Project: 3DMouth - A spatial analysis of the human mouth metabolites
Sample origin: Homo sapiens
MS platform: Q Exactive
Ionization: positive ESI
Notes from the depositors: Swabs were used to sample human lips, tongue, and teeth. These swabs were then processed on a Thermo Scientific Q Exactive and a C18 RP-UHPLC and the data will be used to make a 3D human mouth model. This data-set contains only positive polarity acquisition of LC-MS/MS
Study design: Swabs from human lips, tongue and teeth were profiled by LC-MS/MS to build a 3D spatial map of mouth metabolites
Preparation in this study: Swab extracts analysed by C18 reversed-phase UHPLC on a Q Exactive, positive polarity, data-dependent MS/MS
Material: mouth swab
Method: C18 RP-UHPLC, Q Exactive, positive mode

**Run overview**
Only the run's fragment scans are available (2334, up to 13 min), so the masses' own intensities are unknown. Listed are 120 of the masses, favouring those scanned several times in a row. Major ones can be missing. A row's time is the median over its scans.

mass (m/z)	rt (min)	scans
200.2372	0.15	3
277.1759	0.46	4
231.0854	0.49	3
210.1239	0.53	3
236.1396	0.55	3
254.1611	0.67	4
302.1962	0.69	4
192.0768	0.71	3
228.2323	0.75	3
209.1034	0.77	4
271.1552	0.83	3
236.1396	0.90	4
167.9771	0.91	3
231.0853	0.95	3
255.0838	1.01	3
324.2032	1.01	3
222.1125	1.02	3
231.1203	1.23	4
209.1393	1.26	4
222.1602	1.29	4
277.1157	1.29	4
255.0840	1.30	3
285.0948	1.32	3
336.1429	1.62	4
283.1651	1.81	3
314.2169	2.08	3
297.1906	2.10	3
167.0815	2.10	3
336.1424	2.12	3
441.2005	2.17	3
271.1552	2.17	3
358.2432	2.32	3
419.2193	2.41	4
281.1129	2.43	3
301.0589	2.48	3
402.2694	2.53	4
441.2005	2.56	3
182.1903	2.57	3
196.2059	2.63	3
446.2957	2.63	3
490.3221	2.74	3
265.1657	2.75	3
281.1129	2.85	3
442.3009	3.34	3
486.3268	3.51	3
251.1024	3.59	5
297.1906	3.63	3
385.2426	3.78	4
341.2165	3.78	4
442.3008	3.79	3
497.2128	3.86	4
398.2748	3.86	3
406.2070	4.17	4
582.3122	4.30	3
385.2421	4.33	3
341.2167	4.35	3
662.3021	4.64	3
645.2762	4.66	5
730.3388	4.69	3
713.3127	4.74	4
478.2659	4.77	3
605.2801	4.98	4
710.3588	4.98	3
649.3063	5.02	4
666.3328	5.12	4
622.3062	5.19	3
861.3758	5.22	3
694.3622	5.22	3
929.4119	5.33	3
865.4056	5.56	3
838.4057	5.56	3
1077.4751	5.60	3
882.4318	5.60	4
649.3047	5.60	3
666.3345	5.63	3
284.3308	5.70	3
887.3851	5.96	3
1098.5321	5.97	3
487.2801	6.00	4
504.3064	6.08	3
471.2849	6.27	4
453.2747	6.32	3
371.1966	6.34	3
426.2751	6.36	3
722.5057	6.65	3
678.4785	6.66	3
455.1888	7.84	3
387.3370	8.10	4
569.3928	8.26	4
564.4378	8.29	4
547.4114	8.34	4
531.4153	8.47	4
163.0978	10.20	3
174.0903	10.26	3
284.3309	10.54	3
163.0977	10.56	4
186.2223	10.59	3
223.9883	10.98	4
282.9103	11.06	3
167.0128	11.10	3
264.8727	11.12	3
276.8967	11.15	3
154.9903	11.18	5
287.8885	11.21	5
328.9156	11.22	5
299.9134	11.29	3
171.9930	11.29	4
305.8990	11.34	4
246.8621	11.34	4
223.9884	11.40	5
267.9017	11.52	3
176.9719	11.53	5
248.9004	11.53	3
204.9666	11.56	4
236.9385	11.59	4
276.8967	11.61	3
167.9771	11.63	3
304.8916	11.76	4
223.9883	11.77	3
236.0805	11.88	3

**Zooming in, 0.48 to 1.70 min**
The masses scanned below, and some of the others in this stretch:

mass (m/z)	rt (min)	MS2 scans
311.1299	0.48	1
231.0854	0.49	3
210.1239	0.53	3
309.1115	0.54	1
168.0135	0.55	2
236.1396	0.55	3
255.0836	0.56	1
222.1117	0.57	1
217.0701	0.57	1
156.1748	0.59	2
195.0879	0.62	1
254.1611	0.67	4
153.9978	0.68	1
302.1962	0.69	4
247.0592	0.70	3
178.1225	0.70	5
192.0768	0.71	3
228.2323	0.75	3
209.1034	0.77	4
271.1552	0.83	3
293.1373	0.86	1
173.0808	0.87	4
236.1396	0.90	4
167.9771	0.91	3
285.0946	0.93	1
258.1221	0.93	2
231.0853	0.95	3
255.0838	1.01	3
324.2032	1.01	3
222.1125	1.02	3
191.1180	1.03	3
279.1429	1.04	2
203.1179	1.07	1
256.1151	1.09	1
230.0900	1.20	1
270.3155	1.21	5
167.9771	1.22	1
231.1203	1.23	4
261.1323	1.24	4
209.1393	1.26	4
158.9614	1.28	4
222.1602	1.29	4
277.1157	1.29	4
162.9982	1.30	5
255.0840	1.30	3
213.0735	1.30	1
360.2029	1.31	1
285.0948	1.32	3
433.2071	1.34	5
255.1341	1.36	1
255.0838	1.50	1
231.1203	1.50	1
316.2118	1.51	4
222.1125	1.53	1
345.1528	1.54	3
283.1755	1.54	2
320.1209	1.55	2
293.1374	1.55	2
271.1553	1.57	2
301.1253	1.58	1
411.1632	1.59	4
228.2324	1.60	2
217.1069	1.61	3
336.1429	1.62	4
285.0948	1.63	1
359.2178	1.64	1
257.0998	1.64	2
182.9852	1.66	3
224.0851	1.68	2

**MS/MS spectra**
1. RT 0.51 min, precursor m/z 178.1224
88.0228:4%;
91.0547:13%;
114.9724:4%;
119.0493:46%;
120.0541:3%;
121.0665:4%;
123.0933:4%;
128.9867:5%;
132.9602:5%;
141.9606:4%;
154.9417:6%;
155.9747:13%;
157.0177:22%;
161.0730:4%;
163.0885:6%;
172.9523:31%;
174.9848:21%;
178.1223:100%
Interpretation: Ion formula C11H16NO+; adduct and structure open. A better scan would help confirm this.

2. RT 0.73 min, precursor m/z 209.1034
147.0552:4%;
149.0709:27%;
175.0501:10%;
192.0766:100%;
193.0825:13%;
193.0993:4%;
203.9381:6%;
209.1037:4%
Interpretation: Ion formula C9H13N4O2+; adduct and structure open. Confidence 1.00.
Peak formulas, by exact mass:
  209.1037 C9H13N4O2+ precursor
  192.0766 C9H10N3O2+ (NH3 lost)
  149.0709 C8H9N2O+ (CH4N2O lost)
Possible structures (probability):
  0.19 [3-(carbamoylamino)-4-methylphenyl]urea, Cc1ccc(NC(N)=O)cc1NC(N)=O as [M+H]+
  0.06 [3-(carbamoylamino)-2-methylphenyl]urea, Cc1c(NC(N)=O)cccc1NC(N)=O as [M+H]+
  0.05 (3-isocyanato-4-methylphenyl)urea, Cc1ccc(NC(N)=O)cc1N=C=O as [M+NH4]+
  0.70 none of these

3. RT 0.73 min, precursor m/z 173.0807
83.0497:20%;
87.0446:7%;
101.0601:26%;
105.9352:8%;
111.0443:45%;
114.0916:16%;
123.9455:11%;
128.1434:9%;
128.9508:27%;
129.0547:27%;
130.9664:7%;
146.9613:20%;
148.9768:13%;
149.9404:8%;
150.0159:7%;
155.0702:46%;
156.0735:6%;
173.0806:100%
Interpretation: Ion formula C8H13O4+; adduct and structure open. May be an in-source fragment. Confidence 0.99.
Peak formulas, by exact mass:
  173.0806 C8H13O4+ precursor
  129.0547 C6H9O3+ (C2H4O lost)
  111.0443 C6H7O2+ (C2H6O2 lost)
  101.0601 C5H9O2+ (C3H4O2 lost)
  87.0446 C4H7O2+ (C4H6O2 lost)
  83.0497 C5H7O+ (C3H6O3 lost)

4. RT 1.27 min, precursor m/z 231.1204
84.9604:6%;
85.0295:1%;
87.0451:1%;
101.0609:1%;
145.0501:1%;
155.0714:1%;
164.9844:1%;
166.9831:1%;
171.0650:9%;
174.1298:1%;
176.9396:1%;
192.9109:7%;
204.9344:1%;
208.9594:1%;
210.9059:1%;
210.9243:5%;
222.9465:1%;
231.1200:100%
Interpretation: Ion formula probably C9H20NaO5+. A better scan would help confirm this.

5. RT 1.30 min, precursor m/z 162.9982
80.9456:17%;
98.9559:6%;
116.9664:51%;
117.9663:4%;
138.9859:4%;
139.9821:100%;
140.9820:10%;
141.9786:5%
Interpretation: Reads as inorganic or metal-containing ion. Confidence 0.80.

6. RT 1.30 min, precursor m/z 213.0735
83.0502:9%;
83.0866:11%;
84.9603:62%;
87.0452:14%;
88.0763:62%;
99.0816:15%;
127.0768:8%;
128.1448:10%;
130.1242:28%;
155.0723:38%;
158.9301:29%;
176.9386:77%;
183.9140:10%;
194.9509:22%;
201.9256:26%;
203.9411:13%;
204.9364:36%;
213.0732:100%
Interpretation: Ion formula probably C8H14NaO5+. A better scan would help confirm this. Some main peaks are unassigned, so the spectrum may be mixed.

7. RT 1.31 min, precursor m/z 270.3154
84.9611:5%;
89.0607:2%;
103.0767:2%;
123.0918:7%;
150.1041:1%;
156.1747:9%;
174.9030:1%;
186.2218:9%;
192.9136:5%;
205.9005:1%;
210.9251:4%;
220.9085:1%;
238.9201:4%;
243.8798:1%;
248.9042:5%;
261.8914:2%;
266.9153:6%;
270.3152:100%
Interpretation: Ion formula probably C18H40N+. A better scan would help confirm this.

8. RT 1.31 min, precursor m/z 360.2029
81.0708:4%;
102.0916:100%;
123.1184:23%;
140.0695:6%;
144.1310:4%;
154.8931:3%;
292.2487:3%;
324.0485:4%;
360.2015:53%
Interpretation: Likely formula C17H29NO7 ([M+H]+, ion C17H30NO7+). Confidence 0.89.
Peak formulas, by exact mass:
  360.2015 C17H30NO7+ precursor
  140.0695 C7H10NO2+
  123.1184 C9H15+
  102.0916 C5H12NO+
  81.0708 C6H9+
Possible structures for C17H29NO7 [M+H]+ (probability):
  0.13 CC1(C)CC(OC(=O)CC(CC(=O)O)C(=O)O)CC(C)(C)N1CCO (in silico)
  0.87 none of these

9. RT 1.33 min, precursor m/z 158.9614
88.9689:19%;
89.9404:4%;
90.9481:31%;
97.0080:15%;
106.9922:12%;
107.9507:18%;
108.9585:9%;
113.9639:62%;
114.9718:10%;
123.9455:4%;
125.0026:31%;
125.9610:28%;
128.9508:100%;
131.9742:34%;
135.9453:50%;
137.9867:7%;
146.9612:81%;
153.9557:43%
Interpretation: Reads as salt cluster ion. Confidence 0.80.

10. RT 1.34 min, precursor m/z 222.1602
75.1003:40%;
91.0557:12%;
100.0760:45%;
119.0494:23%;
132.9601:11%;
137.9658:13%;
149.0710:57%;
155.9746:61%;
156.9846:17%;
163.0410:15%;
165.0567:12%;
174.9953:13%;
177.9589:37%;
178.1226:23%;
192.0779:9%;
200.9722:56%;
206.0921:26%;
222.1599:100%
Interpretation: Likely formula C12H19N3O ([M+H]+, ion C12H20N3O+).

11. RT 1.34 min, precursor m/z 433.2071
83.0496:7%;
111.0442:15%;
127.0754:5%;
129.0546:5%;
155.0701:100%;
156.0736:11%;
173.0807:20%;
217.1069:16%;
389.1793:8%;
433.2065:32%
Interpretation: Tentatively 1,4,7,14,17,20-hexaoxacyclohexacosane-8,13,21,26-tetrone, O=C1CCCCC(=O)OCCOCCOC(=O)CCCCC(=O)OCCOCCO1 (C20H32O10, [M+H]+). Confidence 0.67.
Peak formulas, by exact mass:
  433.2065 C20H33O10+ precursor
  389.1793 C18H29O9+ (C2H4O lost)
  217.1069 C10H17O5+
  173.0807 C8H13O4+
  129.0546 C6H9O3+
  127.0754 C7H11O2+
  111.0442 C6H7O2+
  83.0496 C5H7O+
Possible structures for C20H32O10 [M+H]+ (probability):
  0.67 1,4,7,14,17,20-hexaoxacyclohexacosane-8,13,21,26-tetrone, O=C1CCCCC(=O)OCCOCCOC(=O)CCCCC(=O)OCCOCCO1
  0.33 none of these

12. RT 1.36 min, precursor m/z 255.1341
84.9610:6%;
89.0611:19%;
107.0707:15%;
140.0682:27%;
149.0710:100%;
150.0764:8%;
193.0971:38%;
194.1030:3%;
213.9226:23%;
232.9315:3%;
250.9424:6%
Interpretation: [M+H]+ of C12H18N2O4; a weak lead is Cc1ccc(NC(=O)OCCOCCO)cc1N or something close to it. Confidence 0.51.
Peak formulas, by exact mass:
  193.0971 C10H13N2O2+ (C2H6O2 lost)
  149.0710 C8H9N2O+
  107.0707 C4H11O3+
  89.0611 C4H9O2+
Possible structures for C12H18N2O4 [M+H]+ (probability):
  0.39 Cc1ccc(NC(=O)OCCOCCO)cc1N
  0.21 Cc1ccc(N)cc1NC(=O)OCCOCCO
  0.15 Cc1c(N)cccc1NC(=O)OCCOCCO
  0.25 none of these

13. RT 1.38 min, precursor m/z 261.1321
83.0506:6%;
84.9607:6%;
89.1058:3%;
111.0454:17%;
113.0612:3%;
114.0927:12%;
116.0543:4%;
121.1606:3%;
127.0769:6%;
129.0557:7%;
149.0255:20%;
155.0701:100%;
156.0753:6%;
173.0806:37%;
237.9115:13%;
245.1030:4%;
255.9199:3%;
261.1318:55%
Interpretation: Likely magnesium adduct ion: MgC12H19N3O2+. Confidence 0.65.

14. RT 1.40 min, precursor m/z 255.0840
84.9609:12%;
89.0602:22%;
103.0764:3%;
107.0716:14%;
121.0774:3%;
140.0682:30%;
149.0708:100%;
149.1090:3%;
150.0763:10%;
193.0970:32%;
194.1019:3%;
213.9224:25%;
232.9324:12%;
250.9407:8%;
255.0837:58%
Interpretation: Ion formula probably C10H16NaO6+. Another ion of the same compound would help confirm this. Some main peaks are unassigned, so the spectrum may be mixed.

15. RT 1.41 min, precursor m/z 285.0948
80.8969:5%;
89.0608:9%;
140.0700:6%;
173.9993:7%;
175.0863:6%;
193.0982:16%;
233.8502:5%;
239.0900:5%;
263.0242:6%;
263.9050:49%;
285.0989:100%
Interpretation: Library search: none. No confident formula. Neutral losses: CH2O2 to 239.0900. By mass alone: 89.0608 C4H9O2+.

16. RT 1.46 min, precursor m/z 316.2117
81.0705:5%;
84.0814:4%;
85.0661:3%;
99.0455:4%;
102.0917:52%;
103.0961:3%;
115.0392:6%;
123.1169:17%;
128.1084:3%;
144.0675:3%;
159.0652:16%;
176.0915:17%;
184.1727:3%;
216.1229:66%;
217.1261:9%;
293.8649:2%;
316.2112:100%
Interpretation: Tentatively COC(=O)CCC(=O)OCCN1C(C)(C)CC(O)CC1(C)C (C16H29NO5, [M+H]+). Confidence 0.63.
Peak formulas, by exact mass:
  316.2112 C16H30NO5+ precursor
  216.1229 C10H18NO4+
  176.0915 C7H14NO4+
  159.0652 C7H11O4+
  128.1084 C7H14NO+
  123.1169 C9H15+
  115.0392 C5H7O3+
  102.0917 C5H12NO+
  99.0455 C5H7O2+
  85.0661 C5H9O+
  84.0814 C5H10N+
  81.0705 C6H9+
Possible structures for C16H29NO5 [M+H]+ (probability):
  0.63 COC(=O)CCC(=O)OCCN1C(C)(C)CC(O)CC1(C)C
  0.06 C=C(CC(=O)OC)OOCCN1C(C)(C)CC(O)CC1(C)C
  0.03 COC(=O)CCC(=O)OCCN1C(C)(C)CCC(O)C1(C)C
  0.28 none of these

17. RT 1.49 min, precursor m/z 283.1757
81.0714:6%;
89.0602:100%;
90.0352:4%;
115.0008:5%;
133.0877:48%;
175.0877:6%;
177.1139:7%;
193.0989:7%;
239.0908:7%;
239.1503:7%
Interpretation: [M+H]+ of C12H26O7, probably Hexaethylene glycol, OCCOCCOCCOCCOCCOCCO. Confidence 0.81. Likely class: Organooxygen compounds.
Peak formulas, by exact mass:
  239.1503 C10H23O6+ (C2H4O lost)
  177.1139 C8H17O4+ (*CCOCCOCCOCCO)
  89.0602 C4H9O2+ (*CCOCCO)
  81.0714 C6H9+
Possible structures for C12H26O7 [M+H]+ (probability):
  0.81 Hexaethylene glycol, OCCOCCOCCOCCOCCOCCO
  0.19 none of these

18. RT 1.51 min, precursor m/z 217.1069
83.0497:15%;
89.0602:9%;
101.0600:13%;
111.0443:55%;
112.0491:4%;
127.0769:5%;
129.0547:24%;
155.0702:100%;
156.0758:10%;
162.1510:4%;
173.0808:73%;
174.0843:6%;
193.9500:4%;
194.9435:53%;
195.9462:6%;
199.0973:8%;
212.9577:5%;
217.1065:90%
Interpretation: Ion formula probably C10H17O5+. Confidence 0.86.
Peak formulas, by exact mass:
  217.1065 C10H17O5+ precursor
  199.0973 C10H15O4+ (H2O lost)
  173.0808 C8H13O4+ (C2H4O lost)
  129.0547 C6H9O3+ (C4H8O2 lost)
  127.0769 C7H11O2+ (C3H6O3 lost)
  111.0443 C6H7O2+
  101.0600 C5H9O2+
  89.0602 C4H9O2+
  83.0497 C5H7O+

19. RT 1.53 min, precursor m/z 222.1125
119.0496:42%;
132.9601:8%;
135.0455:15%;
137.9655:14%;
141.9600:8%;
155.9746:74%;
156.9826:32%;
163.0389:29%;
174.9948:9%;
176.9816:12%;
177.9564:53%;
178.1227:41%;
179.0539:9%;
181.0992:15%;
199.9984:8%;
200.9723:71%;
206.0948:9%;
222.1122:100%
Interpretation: Ion formula C12H16NO3+; adduct and structure open. A better scan would help confirm this. Some main peaks are unassigned, so the spectrum may be mixed.

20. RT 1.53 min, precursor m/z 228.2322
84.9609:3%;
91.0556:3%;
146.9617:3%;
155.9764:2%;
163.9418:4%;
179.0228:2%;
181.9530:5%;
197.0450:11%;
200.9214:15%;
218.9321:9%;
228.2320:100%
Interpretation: Ion formula probably C14H30NO+. A better scan would help confirm this.

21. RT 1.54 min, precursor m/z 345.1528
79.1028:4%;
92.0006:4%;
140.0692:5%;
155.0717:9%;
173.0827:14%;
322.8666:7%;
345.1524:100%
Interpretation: Ion formula probably C14H26NaO8+. Another ion of the same compound would help confirm this. Confidence 0.87.
Peak formulas, by exact mass:
  345.1524 C14H26NaO8+ precursor
  173.0827 C8H13O4+

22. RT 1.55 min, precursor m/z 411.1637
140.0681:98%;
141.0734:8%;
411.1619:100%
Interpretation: Ion formula C18H28NaO9+; adduct and structure open. Another ion of the same compound would help confirm this.

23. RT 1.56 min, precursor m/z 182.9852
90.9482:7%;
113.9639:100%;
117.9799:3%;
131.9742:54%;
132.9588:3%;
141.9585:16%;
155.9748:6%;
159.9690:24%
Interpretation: Reads as inorganic or metal-containing ion. Confidence 0.80.

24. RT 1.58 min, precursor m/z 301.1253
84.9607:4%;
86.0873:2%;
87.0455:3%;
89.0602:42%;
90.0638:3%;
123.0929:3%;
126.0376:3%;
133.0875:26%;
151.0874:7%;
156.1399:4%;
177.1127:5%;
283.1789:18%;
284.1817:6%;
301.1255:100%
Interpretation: Likely formula C13H18N4O3 ([M+Na]+, ion C13H18N4NaO3+). Another ion of the same compound would help confirm this. Confidence 0.73.
Peak formulas, by exact mass:
  301.1255 C13H18N4NaO3+ precursor
  151.0874 C8H11N2O+
  123.0929 C7H11N2+
  87.0455 C4H7O2+

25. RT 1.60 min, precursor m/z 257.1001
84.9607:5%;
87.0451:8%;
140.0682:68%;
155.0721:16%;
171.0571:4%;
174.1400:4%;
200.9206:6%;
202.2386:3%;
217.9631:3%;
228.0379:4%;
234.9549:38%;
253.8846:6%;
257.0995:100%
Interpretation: Ion formula probably C10H18NaO6+. Another ion of the same compound would help confirm this.

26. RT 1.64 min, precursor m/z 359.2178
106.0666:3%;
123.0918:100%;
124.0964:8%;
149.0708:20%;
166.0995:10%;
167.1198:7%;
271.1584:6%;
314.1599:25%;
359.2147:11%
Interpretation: Ion formula probably C18H27N6O2+. Confidence 0.65.
Peak formulas, by exact mass:
  314.1599 C16H20N5O2+ (C2H7N lost)
  271.1584 C15H19N4O+ (C3H8N2O lost)
  167.1198 C9H15N2O+
  149.0708 C8H9N2O+
  123.0918 C7H11N2+

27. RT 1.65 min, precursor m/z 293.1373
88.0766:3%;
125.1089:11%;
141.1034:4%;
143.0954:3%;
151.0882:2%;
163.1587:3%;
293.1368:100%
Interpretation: Likely formula C15H18N4O ([M+Na]+, ion C15H18N4NaO+). Confidence 0.74. Likely class: Benzene and substituted derivatives. Another ion of the same compound would help confirm this.
Peak formulas, by exact mass:
  293.1368 C15H18N4NaO+ precursor
  151.0882 C8H11N2O+
  141.1034 C7H13N2O+
  125.1089 C7H13N2+
  88.0766 C4H10NO+

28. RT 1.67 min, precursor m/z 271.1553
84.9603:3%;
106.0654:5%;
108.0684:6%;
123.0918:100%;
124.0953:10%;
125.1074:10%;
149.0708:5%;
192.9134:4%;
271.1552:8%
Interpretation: Elutes with scan 27, and the two masses fit one molecule, C15H18N4O, as [M+Na]+ there and [M+H]+ here. So this ion is probably C15H19N4O+.
Peak formulas, by exact mass:
  271.1552 C15H19N4O+ precursor
  149.0708 C8H9N2O+
  125.1074 C7H13N2+
  123.0918 C7H11N2+
  106.0654 C7H8N+
Possible structures for C15H18N4O [M+H]+ (probability):
  0.23 1,3-bis(5-amino-2-methylphenyl)urea, Cc1ccc(N)cc1NC(=O)Nc1cc(N)ccc1C
  0.07 1,3-bis(3-amino-4-methylphenyl)urea, Cc1ccc(NC(=O)Nc2ccc(C)c(N)c2)cc1N
  0.70 none of these

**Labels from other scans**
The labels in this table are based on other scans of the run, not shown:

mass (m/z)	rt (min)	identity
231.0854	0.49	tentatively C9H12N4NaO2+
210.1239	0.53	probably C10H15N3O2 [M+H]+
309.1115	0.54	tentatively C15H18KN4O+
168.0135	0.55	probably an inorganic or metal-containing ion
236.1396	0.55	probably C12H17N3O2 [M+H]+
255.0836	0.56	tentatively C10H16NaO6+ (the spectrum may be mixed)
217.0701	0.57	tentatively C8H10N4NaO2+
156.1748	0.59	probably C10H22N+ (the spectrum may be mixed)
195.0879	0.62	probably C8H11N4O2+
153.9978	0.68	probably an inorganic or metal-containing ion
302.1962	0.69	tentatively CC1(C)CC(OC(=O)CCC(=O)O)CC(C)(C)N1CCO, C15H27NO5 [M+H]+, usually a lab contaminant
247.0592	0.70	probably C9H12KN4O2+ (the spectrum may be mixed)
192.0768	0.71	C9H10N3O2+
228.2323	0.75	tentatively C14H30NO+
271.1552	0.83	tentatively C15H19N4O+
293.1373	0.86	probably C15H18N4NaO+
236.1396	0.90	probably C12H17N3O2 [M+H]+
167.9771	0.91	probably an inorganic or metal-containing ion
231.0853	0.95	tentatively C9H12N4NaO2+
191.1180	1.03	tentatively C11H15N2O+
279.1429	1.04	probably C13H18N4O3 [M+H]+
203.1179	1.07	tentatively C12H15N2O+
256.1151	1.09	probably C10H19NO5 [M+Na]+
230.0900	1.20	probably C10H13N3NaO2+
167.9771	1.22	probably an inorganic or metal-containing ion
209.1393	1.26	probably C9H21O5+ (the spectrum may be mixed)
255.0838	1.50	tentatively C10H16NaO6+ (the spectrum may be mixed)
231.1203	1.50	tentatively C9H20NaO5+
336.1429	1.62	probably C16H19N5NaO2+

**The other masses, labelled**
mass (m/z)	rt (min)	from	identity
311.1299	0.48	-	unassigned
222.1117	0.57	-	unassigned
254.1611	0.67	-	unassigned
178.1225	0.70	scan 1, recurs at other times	probably C11H16NO+ (perhaps background, or a peak's tail)
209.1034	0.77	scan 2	C9H13N4O2+
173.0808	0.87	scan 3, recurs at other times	C8H13O4+ (perhaps background, or a peak's tail)
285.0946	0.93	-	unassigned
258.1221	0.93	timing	probably [M+Na]+ of the molecule that gives 236.1396 (C12H17N3O2)
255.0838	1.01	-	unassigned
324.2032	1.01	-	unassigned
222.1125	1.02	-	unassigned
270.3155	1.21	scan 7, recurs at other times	tentatively C18H40N+ (perhaps background, or a peak's tail)
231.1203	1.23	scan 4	tentatively C9H20NaO5+
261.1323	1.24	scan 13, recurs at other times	probably a magnesium adduct ion (perhaps background, or a peak's tail)
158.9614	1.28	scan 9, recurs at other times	probably a salt cluster ion (perhaps background, or a peak's tail)
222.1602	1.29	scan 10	probably C12H19N3O [M+H]+
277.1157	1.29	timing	probably [M+Na]+ of the molecule that gives 255.1341 (tentatively Cc1ccc(NC(=O)OCCOCCO)cc1N or an isomer)
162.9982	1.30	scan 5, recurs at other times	probably an inorganic or metal-containing ion (perhaps background, or a peak's tail)
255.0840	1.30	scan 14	tentatively C10H16NaO6+ (the spectrum may be mixed)
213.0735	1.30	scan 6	tentatively C8H14NaO5+ (the spectrum may be mixed)
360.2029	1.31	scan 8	probably C17H29NO7 [M+H]+
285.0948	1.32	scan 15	unassigned
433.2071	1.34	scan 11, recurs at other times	tentatively 1,4,7,14,17,20-hexaoxacyclohexacosane-8,13,21,26-tetrone, C20H32O10 [M+H]+, usually a lab contaminant (perhaps background, or a peak's tail)
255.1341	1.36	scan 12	tentatively Cc1ccc(NC(=O)OCCOCCO)cc1N or an isomer, C12H18N2O4 [M+H]+
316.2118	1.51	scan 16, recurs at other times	tentatively COC(=O)CCC(=O)OCCN1C(C)(C)CC(O)CC1(C)C, C16H29NO5 [M+H]+, usually a lab contaminant (perhaps background, or a peak's tail)
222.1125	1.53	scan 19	probably C12H16NO3+ (the spectrum may be mixed)
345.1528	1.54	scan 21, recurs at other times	tentatively C14H26NaO8+ (perhaps background, or a peak's tail)
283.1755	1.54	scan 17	likely Hexaethylene glycol, C12H26O7 [M+H]+, usually a lab contaminant
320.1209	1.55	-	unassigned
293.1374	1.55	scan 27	probably C15H18N4O [M+Na]+
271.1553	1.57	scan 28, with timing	probably [M+H]+ of the molecule that gives 293.1374 (C15H18N4O)
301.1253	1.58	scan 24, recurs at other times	probably C13H18N4O3 [M+Na]+ (perhaps background, or a peak's tail)
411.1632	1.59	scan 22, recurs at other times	probably C18H28NaO9+ (perhaps background, or a peak's tail)
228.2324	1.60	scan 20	tentatively C14H30NO+
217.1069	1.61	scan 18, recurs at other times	tentatively C10H17O5+ (perhaps background, or a peak's tail)
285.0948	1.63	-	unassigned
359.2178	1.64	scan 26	tentatively C18H27N6O2+
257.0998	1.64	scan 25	tentatively C10H18NaO6+
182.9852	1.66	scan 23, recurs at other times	probably an inorganic or metal-containing ion (perhaps background, or a peak's tail)
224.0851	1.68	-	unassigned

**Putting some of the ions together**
- At 0.90 min, 2 masses probably come from one molecule, C12H17N3O2: 236.1396 [M+H]+ and 258.1221 [M+Na]+.
- At 1.36 min, 2 masses probably come from one molecule, tentatively Cc1ccc(NC(=O)OCCOCCO)cc1N or an isomer (C12H18N2O4): 255.1341 [M+H]+ and 277.1157 [M+Na]+.
- At 1.55 min, 2 masses probably come from one molecule, C15H18N4O: 293.1374 [M+Na]+ and 271.1553 [M+H]+.